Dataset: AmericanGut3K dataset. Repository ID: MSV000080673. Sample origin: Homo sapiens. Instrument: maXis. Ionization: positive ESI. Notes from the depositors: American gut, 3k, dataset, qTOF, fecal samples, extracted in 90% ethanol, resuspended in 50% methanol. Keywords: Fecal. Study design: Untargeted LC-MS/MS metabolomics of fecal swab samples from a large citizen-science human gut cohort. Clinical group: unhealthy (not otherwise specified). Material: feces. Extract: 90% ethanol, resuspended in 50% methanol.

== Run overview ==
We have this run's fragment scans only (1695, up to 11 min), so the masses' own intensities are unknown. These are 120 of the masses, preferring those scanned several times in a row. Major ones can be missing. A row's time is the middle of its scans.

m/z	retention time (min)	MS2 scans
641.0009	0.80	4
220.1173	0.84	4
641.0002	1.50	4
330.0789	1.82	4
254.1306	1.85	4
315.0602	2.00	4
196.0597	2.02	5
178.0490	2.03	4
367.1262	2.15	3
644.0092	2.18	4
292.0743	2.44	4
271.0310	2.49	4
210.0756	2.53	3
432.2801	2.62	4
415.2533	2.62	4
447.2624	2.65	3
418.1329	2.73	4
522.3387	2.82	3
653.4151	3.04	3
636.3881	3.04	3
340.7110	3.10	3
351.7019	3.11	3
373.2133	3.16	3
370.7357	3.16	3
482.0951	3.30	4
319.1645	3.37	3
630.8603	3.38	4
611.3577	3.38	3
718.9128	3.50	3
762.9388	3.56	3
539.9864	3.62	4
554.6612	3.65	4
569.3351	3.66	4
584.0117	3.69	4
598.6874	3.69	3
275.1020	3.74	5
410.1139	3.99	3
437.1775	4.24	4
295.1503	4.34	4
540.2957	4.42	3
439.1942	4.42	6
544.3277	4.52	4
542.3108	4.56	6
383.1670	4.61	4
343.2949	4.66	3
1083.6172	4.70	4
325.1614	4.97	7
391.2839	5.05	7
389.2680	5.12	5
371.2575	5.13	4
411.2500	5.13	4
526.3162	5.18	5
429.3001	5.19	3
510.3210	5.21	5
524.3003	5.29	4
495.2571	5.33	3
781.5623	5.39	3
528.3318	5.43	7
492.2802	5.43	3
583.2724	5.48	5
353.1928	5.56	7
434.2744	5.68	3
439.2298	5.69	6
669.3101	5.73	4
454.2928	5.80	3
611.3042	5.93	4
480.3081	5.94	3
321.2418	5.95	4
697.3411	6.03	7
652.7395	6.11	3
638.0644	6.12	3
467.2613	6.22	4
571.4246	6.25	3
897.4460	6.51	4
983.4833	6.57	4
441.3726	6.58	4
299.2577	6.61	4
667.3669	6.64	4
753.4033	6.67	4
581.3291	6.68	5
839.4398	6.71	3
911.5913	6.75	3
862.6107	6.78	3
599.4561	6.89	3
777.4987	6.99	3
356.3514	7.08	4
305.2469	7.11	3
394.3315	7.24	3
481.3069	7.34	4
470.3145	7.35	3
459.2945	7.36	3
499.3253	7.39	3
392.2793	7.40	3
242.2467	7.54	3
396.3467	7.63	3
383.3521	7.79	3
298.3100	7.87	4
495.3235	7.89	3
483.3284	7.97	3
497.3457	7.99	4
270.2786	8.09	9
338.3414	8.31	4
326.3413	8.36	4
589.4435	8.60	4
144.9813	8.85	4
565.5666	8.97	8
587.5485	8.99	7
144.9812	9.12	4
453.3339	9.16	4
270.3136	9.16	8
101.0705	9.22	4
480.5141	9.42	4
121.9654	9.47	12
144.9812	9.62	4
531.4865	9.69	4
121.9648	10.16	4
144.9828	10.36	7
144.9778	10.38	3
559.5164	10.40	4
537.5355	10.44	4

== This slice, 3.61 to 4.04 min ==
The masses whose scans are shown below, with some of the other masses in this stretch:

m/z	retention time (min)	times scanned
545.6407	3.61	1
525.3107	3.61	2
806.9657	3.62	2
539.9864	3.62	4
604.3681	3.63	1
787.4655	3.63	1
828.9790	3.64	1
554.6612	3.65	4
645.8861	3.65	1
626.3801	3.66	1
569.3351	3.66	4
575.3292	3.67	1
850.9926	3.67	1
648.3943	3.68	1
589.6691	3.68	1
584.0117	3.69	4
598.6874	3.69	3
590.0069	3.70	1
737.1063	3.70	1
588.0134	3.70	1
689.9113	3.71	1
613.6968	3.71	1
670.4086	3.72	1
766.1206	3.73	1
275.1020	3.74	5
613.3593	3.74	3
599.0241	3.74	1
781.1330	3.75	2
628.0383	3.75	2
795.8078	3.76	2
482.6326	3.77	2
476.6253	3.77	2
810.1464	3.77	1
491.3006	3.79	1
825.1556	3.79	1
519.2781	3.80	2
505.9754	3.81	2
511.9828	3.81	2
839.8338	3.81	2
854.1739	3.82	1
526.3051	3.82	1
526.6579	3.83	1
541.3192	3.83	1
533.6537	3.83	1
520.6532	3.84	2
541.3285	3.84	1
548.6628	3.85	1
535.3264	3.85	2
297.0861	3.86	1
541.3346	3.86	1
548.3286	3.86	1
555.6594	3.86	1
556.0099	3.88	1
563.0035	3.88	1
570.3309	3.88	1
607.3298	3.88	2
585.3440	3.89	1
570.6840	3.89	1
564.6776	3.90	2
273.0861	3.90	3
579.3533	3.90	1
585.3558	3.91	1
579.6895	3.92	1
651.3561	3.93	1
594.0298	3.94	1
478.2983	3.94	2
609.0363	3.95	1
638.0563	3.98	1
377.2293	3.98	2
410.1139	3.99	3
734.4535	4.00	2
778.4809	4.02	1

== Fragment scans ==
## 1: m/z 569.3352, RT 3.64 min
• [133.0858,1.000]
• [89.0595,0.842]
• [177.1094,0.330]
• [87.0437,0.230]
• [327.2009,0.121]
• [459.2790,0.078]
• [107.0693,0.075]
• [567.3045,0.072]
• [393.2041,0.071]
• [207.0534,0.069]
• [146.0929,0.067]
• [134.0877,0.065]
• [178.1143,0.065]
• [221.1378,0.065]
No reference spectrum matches. Formula: undetermined. Low-mass fragments fit 133.0858 C6H13O3+, 107.0693 C4H11O3+, 89.0595 C4H9O2+, 87.0437 C4H7O2+. Possible markers: 133.0858 (polyethylene glycol unit), 89.0595 (polyethylene glycol unit).

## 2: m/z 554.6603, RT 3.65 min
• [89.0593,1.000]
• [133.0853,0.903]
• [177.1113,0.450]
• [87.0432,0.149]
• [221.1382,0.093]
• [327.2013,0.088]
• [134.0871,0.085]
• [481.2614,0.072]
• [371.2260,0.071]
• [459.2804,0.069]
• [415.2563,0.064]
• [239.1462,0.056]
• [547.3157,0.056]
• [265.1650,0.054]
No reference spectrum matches. Formula: undetermined. Low-mass fragments fit 89.0593 C4H9O2+, 87.0432 C4H7O2+. Possible markers: 89.0593 (polyethylene glycol unit).

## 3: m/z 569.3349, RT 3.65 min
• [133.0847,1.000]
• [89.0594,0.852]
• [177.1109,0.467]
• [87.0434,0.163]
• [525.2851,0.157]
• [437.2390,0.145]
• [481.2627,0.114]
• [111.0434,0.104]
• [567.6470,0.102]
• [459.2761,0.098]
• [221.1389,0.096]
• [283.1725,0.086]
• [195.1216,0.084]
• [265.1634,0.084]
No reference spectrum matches. Formula: undetermined. Low-mass fragments fit 89.0594 C4H9O2+, 87.0434 C4H7O2+. Possible markers: 89.0594 (polyethylene glycol unit).

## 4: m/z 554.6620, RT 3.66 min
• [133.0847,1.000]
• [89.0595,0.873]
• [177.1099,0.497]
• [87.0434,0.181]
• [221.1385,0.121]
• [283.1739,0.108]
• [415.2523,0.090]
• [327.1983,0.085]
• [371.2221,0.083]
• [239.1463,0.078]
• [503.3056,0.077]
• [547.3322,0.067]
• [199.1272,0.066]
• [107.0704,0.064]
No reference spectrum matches. Formula: undetermined. Low-mass fragments fit 107.0704 C4H11O3+, 89.0595 C4H9O2+, 87.0434 C4H7O2+. Possible markers: 89.0595 (polyethylene glycol unit).

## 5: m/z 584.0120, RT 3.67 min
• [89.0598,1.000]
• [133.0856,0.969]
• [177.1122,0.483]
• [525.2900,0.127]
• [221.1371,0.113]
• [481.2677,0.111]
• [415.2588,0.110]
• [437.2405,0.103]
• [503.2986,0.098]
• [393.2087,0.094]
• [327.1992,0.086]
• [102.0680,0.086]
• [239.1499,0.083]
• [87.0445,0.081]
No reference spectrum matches. Formula: undetermined. Low-mass fragments fit 133.0856 C6H13O3+, 89.0598 C4H9O2+, 87.0445 C4H7O2+. Possible markers: 133.0856 (polyethylene glycol unit), 89.0598 (polyethylene glycol unit).

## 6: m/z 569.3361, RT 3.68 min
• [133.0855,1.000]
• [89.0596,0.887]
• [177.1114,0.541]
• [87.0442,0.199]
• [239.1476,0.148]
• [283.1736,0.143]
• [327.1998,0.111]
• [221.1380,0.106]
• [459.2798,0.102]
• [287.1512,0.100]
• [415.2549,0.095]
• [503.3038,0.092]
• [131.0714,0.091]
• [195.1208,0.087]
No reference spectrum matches. Formula: undetermined. Low-mass fragments fit 133.0855 C6H13O3+, 89.0596 C4H9O2+, 87.0442 C4H7O2+. Possible markers: 133.0855 (polyethylene glycol unit), 89.0596 (polyethylene glycol unit).

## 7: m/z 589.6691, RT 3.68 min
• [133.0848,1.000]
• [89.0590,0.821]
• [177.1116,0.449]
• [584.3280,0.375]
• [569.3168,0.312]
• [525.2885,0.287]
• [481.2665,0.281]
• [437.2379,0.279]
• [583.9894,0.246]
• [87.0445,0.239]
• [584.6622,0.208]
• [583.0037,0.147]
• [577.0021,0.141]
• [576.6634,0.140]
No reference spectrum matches. Formula: undetermined. Low-mass fragments fit 89.0590 C4H9O2+, 87.0445 C4H7O2+. Possible markers: 89.0590 (polyethylene glycol unit).

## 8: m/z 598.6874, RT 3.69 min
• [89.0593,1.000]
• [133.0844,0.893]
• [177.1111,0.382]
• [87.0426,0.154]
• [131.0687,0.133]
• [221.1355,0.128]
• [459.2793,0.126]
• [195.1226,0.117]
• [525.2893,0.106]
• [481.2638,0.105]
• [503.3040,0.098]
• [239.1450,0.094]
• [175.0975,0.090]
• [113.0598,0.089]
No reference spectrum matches. Formula: undetermined. Low-mass fragments fit 113.0598 C6H9O2+, 89.0593 C4H9O2+. Possible markers: 89.0593 (polyethylene glycol unit).

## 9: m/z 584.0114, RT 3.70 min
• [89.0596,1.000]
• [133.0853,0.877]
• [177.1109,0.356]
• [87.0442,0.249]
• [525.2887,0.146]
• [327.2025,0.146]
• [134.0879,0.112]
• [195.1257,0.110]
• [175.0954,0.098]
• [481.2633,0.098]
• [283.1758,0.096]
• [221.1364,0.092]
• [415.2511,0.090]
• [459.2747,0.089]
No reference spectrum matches. Formula: undetermined. Low-mass fragments fit 133.0853 C6H13O3+, 89.0596 C4H9O2+, 87.0442 C4H7O2+. Possible markers: 133.0853 (polyethylene glycol unit), 89.0596 (polyethylene glycol unit).

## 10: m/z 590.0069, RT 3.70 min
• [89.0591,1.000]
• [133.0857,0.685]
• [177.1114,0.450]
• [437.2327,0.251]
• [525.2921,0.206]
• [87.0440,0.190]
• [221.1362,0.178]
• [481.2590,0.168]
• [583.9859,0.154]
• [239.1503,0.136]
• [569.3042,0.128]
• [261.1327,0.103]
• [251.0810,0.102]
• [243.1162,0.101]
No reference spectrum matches. Formula: undetermined. Low-mass fragments fit 133.0857 C6H13O3+, 89.0591 C4H9O2+, 87.0440 C4H7O2+. Possible markers: 133.0857 (polyethylene glycol unit), 89.0591 (polyethylene glycol unit).

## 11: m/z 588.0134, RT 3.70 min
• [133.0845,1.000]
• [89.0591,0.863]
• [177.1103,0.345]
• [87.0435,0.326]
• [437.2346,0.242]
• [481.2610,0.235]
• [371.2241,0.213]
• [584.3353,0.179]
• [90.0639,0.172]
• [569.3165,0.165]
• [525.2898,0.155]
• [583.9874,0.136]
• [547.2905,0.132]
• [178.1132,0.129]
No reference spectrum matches. Formula: undetermined. Low-mass fragments fit 89.0591 C4H9O2+, 87.0435 C4H7O2+. Possible markers: 89.0591 (polyethylene glycol unit).

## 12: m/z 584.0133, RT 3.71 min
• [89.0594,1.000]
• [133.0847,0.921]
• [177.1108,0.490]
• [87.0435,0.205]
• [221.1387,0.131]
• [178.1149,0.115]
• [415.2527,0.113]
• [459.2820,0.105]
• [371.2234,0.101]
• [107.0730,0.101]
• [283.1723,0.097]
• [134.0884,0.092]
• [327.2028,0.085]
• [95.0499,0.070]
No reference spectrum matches. Formula: undetermined. Low-mass fragments fit 89.0594 C4H9O2+, 87.0435 C4H7O2+. Possible markers: 89.0594 (polyethylene glycol unit).

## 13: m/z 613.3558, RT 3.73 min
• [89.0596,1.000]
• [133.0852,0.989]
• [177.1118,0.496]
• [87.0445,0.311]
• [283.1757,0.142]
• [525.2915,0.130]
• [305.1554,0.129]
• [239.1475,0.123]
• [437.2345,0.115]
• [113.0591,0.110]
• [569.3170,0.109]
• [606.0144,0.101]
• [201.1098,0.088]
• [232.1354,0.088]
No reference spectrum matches. Formula: undetermined. Low-mass fragments fit 89.0596 C4H9O2+, 87.0445 C4H7O2+. Possible markers: 89.0596 (polyethylene glycol unit).

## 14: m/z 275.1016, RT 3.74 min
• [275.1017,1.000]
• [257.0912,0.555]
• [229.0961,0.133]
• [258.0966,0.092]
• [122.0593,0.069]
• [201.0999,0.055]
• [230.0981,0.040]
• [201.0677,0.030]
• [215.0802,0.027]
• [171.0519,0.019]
Likely formula C14H14N2O4 ([M+H]+, ion C14H15N2O4+). Class: Pyridines and derivatives.
Fragment ions: m/z 275.1017 C14H15N2O4+ precursor; m/z 257.0912 C14H13N2O3+ loss of H2O; m/z 229.0961 C13H13N2O2+ loss of CH2O2; m/z 215.0802 C12H11N2O2+ loss of C2H4O2; m/z 122.0593 C7H8NO+

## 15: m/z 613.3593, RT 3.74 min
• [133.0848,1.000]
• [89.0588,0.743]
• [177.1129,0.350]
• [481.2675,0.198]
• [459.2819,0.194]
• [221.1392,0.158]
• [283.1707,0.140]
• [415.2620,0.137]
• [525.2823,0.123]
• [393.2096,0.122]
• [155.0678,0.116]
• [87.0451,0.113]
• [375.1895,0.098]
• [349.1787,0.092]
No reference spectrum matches. Formula: undetermined. Low-mass fragments fit 89.0588 C4H9O2+. Possible markers: 89.0588 (polyethylene glycol unit).

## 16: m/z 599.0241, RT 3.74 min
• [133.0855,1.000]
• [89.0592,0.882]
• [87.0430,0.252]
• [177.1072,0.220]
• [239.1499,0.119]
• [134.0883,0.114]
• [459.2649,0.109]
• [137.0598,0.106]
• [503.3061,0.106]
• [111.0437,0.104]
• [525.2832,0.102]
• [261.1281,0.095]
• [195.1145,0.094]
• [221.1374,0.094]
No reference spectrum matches. Formula: undetermined. Low-mass fragments fit 137.0598 C8H9O2+, 133.0855 C6H13O3+, 111.0437 C6H7O2+, 89.0592 C4H9O2+, 87.0430 C4H7O2+. Possible markers: 133.0855 (polyethylene glycol unit), 89.0592 (polyethylene glycol unit).

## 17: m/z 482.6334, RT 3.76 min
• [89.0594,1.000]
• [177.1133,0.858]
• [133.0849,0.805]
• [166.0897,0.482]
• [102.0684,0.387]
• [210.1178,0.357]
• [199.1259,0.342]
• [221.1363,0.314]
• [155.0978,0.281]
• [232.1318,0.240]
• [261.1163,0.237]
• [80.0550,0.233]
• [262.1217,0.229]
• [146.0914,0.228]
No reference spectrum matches. Formula: undetermined. Low-mass fragments fit 146.0914 C5H12N3O2+, 89.0594 C4H9O2+. Possible markers: 89.0594 (polyethylene glycol unit).

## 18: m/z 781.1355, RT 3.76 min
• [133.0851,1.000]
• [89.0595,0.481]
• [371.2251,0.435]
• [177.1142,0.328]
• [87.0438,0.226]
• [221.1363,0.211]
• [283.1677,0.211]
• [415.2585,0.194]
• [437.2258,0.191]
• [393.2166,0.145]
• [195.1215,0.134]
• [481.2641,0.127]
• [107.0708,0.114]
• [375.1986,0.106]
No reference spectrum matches. Formula: undetermined. Low-mass fragments fit 89.0595 C4H9O2+, 87.0438 C4H7O2+. Possible markers: 89.0595 (polyethylene glycol unit).

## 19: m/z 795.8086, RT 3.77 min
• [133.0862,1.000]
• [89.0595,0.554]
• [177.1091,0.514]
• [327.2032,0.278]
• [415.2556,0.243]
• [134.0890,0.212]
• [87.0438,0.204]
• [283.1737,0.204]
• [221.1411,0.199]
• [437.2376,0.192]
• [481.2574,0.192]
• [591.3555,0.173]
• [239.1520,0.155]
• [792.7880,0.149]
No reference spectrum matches. Formula: undetermined. Low-mass fragments fit 133.0862 C6H13O3+, 89.0595 C4H9O2+, 87.0438 C4H7O2+. Possible markers: 133.0862 (polyethylene glycol unit), 89.0595 (polyethylene glycol unit).

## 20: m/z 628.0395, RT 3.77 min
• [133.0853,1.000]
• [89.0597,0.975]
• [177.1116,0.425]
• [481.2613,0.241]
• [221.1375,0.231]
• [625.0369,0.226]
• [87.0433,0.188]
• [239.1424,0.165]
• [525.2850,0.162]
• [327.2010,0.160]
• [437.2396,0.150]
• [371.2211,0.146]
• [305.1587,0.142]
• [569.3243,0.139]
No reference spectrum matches. Formula: undetermined. Low-mass fragments fit 133.0853 C6H13O3+, 89.0597 C4H9O2+, 87.0433 C4H7O2+. Possible markers: 133.0853 (polyethylene glycol unit), 89.0597 (polyethylene glycol unit).

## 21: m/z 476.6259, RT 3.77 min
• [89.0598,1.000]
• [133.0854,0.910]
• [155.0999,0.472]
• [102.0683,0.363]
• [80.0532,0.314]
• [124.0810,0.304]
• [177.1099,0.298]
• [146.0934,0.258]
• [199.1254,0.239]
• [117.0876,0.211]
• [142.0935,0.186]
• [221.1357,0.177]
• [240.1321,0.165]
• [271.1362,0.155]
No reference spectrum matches. Formula: undetermined. Low-mass fragments fit 133.0854 C6H13O3+, 89.0598 C4H9O2+. Possible markers: 133.0854 (polyethylene glycol unit), 89.0598 (polyethylene glycol unit).

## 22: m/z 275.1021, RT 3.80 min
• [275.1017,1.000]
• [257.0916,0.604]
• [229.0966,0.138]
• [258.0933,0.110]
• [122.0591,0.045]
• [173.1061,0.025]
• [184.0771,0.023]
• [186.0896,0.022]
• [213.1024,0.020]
Likely formula C14H14N2O4 ([M+H]+, ion C14H15N2O4+).
Fragment ions: m/z 275.1017 C14H15N2O4+ precursor; m/z 257.0916 C14H13N2O3+ loss of H2O; m/z 229.0966 C13H13N2O2+ loss of CH2O2; m/z 173.1061 C11H13N2+; m/z 122.0591 C7H8NO+

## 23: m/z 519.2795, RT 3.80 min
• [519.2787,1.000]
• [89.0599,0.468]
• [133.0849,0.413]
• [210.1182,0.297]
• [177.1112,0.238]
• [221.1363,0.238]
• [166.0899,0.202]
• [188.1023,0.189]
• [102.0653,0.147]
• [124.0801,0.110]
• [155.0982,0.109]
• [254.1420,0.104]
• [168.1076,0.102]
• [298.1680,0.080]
Ion formula probably C25H43O11+. This scan alone may not settle the call.

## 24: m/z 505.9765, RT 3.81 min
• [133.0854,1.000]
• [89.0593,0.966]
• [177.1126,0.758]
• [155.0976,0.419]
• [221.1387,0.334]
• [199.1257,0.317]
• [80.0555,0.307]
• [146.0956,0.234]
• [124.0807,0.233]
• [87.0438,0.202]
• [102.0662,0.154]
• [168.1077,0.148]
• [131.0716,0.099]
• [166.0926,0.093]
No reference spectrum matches. Formula: undetermined. Low-mass fragments fit 146.0956 C10H12N+, 133.0854 C6H13O3+, 89.0593 C4H9O2+, 87.0438 C4H7O2+. Possible markers: 133.0854 (polyethylene glycol unit), 89.0593 (polyethylene glycol unit).

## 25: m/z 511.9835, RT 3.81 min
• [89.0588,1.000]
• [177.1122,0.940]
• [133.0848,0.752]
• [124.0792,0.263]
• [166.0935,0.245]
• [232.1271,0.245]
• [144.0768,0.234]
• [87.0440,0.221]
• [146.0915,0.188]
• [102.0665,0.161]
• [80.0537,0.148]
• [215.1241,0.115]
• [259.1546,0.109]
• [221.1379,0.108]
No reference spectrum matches. Formula: undetermined. Low-mass fragments fit 146.0915 C5H12N3O2+, 89.0588 C4H9O2+, 87.0440 C4H7O2+. Possible markers: 89.0588 (polyethylene glycol unit).

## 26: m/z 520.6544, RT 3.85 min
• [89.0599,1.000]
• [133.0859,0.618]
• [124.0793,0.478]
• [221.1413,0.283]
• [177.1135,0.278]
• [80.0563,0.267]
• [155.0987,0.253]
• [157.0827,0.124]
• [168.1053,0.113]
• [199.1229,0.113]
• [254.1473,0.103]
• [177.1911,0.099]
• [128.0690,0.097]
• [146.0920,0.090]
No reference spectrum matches. Formula: undetermined. Low-mass fragments fit 133.0859 C6H13O3+, 89.0599 C4H9O2+. Possible markers: 133.0859 (polyethylene glycol unit), 89.0599 (polyethylene glycol unit).

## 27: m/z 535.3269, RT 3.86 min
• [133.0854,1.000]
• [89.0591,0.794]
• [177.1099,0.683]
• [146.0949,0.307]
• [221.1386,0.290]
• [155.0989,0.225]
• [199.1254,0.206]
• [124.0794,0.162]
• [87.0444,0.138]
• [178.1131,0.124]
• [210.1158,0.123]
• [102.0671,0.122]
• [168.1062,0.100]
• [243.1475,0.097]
Ion formula probably C30H47O8+. This scan alone may not settle the call.
Fragment ions: m/z 87.0444 C4H7O2+

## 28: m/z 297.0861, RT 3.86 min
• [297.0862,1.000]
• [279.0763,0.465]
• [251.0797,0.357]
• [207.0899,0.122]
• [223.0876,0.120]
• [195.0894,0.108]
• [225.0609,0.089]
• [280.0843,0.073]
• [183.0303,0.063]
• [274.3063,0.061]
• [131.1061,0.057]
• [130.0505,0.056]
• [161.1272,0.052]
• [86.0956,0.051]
Likely formula C16H12N2O4 ([M+H]+, ion C16H13N2O4+).
Fragment ions: m/z 297.0862 C16H13N2O4+ precursor; m/z 280.0843 C16H12N2O3+•; m/z 279.0763 C16H11N2O3+ loss of H2O; m/z 251.0797 C15H11N2O2+ loss of CH2O2; m/z 207.0899 C14H11N2+ loss of C2H2O4

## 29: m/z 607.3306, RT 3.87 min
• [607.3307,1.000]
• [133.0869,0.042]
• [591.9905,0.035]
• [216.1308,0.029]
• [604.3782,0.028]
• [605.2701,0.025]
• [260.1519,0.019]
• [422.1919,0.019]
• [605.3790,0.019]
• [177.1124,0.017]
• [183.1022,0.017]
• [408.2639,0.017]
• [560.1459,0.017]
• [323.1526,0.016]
Ion formula probably C29H51O13+. This scan alone may not settle the call.

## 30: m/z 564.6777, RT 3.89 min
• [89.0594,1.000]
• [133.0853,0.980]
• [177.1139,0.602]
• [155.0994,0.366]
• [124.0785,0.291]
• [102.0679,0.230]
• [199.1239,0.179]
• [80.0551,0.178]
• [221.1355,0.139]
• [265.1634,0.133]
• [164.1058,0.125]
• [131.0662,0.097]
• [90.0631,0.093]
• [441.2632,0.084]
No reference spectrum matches. Formula: undetermined. Low-mass fragments fit 133.0853 C6H13O3+, 89.0594 C4H9O2+. Possible markers: 133.0853 (polyethylene glycol unit), 89.0594 (polyethylene glycol unit).

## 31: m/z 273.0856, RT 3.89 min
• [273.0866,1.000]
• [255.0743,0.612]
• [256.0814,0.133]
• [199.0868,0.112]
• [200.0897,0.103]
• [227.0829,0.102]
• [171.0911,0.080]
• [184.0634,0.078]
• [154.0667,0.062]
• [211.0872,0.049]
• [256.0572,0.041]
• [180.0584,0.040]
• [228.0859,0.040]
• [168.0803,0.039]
Ion formula probably C14H13N2O4+.
Fragment ions: m/z 273.0866 C14H13N2O4+ precursor; m/z 255.0743 C14H11N2O3+ loss of H2O; m/z 199.0868 C12H11N2O+ loss of C2H2O3; m/z 171.0911 C11H11N2+; m/z 168.0803 C12H10N+

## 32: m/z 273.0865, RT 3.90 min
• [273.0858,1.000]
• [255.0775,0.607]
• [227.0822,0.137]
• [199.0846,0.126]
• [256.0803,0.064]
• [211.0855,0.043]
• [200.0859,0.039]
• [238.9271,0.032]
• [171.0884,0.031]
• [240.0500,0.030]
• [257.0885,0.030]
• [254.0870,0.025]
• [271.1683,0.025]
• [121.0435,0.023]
Ion formula probably C14H13N2O4+.

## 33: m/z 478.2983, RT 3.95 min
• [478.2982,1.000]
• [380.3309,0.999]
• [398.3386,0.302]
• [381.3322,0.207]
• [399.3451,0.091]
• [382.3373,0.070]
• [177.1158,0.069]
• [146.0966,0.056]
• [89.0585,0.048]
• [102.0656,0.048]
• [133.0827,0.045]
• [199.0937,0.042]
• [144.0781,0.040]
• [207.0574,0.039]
Ion formula probably C27H44NO4S+. Class: Steroids and steroid derivatives.
Fragment ions: m/z 478.2982 C27H44NO4S+ precursor; m/z 398.3386 C27H44NO+ loss of SO3; m/z 380.3309 C27H42N+ loss of H2O4S; m/z 146.0966 C10H12N+

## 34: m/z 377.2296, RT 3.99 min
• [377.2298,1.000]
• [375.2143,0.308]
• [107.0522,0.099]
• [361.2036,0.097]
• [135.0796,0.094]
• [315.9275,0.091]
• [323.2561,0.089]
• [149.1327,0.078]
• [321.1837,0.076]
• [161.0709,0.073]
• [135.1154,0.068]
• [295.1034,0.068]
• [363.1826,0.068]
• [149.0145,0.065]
Ion formula probably C20H34NaO5+.

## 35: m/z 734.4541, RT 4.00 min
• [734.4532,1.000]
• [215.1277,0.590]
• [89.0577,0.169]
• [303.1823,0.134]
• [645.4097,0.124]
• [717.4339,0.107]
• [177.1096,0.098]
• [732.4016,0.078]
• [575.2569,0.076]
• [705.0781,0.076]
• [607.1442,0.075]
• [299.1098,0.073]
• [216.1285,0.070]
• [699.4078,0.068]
Ion formula probably C33H68NO16+. This scan alone may not settle the call.

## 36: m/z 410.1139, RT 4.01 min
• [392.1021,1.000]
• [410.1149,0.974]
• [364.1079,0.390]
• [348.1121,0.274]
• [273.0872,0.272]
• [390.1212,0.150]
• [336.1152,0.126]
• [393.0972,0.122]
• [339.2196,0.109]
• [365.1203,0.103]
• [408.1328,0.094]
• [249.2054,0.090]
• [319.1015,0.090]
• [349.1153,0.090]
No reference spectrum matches. Candidate ion formulas, none certain: C19H21N3NaO4S+, score 0.13. Neutral losses: H2O to 392.1021, CH2O2 to 364.1079.

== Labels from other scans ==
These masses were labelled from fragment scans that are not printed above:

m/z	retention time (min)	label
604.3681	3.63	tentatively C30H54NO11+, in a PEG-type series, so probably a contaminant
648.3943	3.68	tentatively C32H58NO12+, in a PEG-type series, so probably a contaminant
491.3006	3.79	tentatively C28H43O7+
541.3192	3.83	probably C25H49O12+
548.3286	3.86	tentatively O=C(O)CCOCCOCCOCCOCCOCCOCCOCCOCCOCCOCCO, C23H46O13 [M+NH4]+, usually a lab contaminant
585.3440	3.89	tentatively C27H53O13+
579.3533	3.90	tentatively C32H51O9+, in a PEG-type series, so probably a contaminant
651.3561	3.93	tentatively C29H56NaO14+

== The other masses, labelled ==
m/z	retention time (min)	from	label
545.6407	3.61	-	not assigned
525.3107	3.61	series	probably an ethoxylated polymer, one of a series with steps of C2H4O
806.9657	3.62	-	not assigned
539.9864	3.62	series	probably an ethoxylated polymer, one of a series with steps of C2H4O
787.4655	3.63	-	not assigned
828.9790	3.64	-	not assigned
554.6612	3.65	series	probably an ethoxylated polymer, one of a series with steps of C2H4O
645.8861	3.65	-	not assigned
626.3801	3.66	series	probably an ethoxylated polymer, one of a series with steps of C2H4O
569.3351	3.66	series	probably an ethoxylated polymer, one of a series with steps of C2H4O
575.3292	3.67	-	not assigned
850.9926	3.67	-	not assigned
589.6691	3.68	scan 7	not assigned
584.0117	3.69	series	probably an ethoxylated polymer, one of a series with steps of C2H4O
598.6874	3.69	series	probably an ethoxylated polymer, one of a series with steps of C2H4O
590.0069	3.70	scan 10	not assigned
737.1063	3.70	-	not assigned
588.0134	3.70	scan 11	not assigned
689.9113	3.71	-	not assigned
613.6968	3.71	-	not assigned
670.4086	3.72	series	probably an ethoxylated polymer, one of a series with steps of C2H4O
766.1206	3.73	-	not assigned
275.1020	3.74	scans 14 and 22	probably C14H14N2O4 [M+H]+
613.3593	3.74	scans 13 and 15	not assigned
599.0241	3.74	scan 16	not assigned
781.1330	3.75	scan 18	not assigned
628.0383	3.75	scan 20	not assigned
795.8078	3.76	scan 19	not assigned
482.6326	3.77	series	probably an ethoxylated polymer, one of a series with steps of C2H4O
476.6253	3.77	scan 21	not assigned
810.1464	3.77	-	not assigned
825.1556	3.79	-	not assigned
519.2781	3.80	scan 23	tentatively C25H43O11+
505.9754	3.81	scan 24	not assigned
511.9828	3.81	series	probably an ethoxylated polymer, one of a series with steps of C2H4O
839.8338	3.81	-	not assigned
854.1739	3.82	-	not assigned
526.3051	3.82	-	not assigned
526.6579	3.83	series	probably an ethoxylated polymer, one of a series with steps of C2H4O
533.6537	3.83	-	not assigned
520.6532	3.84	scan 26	not assigned
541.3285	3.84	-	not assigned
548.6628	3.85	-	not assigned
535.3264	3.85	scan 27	tentatively C30H47O8+, in a PEG-type series, so probably a contaminant
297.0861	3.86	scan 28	probably C16H12N2O4 [M+H]+
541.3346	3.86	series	probably an ethoxylated polymer, one of a series with steps of C2H4O
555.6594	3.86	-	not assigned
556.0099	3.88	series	probably an ethoxylated polymer, one of a series with steps of C2H4O
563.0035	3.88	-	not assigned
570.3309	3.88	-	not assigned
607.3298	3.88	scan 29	tentatively C29H51O13+
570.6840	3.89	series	probably an ethoxylated polymer, one of a series with steps of C2H4O
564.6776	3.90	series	probably an ethoxylated polymer, one of a series with steps of C2H4O
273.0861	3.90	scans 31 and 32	tentatively C14H13N2O4+
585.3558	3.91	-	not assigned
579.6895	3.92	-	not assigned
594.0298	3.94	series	probably an ethoxylated polymer, one of a series with steps of C2H4O
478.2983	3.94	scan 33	tentatively C27H44NO4S+
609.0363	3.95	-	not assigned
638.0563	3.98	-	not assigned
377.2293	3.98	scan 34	tentatively C20H34NaO5+
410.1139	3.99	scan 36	not assigned
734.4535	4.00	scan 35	tentatively C33H68NO16+
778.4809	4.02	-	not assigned